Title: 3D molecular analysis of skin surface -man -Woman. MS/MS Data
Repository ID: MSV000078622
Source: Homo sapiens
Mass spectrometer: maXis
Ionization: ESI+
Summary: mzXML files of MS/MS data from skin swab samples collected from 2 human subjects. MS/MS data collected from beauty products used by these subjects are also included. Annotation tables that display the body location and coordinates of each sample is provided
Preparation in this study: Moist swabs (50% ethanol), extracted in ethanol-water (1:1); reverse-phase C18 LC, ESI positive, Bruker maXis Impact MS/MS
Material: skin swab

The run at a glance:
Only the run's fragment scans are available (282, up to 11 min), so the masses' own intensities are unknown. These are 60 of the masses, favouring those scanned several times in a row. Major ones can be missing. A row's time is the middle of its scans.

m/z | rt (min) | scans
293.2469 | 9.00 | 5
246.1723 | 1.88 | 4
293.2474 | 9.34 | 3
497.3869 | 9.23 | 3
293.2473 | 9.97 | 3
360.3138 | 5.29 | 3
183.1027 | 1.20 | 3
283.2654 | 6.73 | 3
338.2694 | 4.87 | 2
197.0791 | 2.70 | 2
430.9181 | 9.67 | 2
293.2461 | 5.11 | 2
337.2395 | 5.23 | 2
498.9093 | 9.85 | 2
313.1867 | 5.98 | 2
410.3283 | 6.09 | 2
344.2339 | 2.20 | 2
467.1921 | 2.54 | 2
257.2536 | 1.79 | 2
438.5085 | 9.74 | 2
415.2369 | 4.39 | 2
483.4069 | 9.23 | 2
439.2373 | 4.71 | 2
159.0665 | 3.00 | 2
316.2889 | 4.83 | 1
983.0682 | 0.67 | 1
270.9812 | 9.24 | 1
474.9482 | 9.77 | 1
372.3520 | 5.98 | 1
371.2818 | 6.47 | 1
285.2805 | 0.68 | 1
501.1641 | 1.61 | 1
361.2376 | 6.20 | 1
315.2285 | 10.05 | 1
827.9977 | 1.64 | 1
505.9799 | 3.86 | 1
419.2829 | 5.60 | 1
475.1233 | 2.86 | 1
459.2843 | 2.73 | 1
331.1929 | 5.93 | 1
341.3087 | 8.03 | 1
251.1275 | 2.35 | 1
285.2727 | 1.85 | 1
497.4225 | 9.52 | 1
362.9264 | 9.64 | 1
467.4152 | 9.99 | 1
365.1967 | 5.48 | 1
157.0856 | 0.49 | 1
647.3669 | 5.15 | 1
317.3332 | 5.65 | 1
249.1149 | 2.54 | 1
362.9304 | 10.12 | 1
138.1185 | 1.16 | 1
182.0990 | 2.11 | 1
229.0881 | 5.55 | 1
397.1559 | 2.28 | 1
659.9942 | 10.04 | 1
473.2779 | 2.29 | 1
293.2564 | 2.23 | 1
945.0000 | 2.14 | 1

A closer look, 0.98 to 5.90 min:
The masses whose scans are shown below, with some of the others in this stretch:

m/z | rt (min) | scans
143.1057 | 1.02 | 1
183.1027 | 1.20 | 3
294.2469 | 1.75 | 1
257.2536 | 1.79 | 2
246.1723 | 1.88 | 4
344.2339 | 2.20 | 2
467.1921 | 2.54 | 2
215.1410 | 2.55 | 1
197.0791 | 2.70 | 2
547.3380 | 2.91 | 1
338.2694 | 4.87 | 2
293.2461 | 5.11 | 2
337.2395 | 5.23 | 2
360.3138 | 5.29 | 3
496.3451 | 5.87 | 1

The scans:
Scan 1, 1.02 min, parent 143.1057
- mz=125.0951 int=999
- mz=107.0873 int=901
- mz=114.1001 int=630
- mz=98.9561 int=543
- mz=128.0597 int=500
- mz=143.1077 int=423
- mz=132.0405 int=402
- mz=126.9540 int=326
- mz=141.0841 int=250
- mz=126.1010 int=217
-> Losses from the precursor: H2O to 125.0951. Tentatively gamma-Octanolactone, CCCCC1CCC(=O)O1 (C8H14O2, [M+H]+). Much of the strong signal is not assigned to this ion.

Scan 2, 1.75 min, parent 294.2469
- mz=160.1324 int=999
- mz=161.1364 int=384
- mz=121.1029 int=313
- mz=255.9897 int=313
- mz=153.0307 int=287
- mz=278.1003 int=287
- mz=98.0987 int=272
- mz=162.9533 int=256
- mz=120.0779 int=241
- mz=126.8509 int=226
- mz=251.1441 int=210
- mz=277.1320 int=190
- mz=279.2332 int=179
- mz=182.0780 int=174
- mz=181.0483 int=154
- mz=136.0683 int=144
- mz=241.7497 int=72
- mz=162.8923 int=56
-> Tentative composition C14H33N2O4+. What was isolated is the M+1 isotope of that ion.

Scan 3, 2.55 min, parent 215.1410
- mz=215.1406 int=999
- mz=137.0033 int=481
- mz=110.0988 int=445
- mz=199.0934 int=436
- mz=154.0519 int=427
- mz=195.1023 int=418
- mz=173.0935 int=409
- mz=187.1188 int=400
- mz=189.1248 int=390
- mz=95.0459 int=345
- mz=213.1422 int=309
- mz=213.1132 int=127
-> Losses from the precursor: C3H6 to 173.0935. Tentative composition C10H19N2O3+. This scan alone may not settle the call. Much of the strong signal is not assigned to this ion.

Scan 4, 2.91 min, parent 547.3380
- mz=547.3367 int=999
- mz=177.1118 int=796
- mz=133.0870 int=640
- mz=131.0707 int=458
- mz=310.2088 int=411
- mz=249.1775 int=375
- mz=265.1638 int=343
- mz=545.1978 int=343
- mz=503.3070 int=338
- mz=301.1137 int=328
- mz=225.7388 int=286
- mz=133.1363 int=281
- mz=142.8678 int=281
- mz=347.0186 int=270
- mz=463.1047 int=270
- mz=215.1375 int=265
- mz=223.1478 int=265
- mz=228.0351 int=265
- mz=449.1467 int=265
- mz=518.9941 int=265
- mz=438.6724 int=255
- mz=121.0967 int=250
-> Peaks explained: 177.1118 C8H17O4+, 133.0870 C6H13O3+, 131.0707 C6H11O3+. Likely dodecaethylene glycol, OCCOCCOCCOCCOCCOCCOCCOCCOCCOCCOCCOCCO (C24H50O13, [M+H]+). Much of the strong signal is not assigned to this ion.

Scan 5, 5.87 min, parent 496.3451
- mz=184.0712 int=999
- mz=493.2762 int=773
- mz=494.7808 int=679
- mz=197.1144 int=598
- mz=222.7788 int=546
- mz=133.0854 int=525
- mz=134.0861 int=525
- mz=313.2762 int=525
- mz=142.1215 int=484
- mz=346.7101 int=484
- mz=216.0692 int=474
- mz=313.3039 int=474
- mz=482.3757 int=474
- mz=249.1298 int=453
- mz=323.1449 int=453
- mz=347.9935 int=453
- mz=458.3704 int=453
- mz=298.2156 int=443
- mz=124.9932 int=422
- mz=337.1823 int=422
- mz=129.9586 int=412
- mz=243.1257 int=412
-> Tentative composition C24H51NO7P+. This scan alone may not settle the call.

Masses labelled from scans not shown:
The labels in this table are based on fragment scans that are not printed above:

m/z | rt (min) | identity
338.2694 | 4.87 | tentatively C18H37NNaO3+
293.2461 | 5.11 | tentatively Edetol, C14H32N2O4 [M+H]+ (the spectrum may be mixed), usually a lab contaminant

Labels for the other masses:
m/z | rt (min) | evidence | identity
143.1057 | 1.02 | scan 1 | tentatively gamma-Octanolactone, C8H14O2 [M+H]+ (the spectrum may be mixed)
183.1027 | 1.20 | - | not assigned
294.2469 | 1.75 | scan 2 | perhaps an isotope peak of C14H33N2O4+
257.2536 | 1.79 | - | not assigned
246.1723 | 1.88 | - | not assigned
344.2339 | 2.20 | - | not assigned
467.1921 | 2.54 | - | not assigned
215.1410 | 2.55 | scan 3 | tentatively C10H19N2O3+ (the spectrum may be mixed)
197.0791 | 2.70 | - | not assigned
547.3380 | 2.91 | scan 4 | likely dodecaethylene glycol, C24H50O13 [M+H]+ (the spectrum may be mixed), usually a lab contaminant
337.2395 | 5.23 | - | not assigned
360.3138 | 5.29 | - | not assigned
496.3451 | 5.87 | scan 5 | tentatively C24H51NO7P+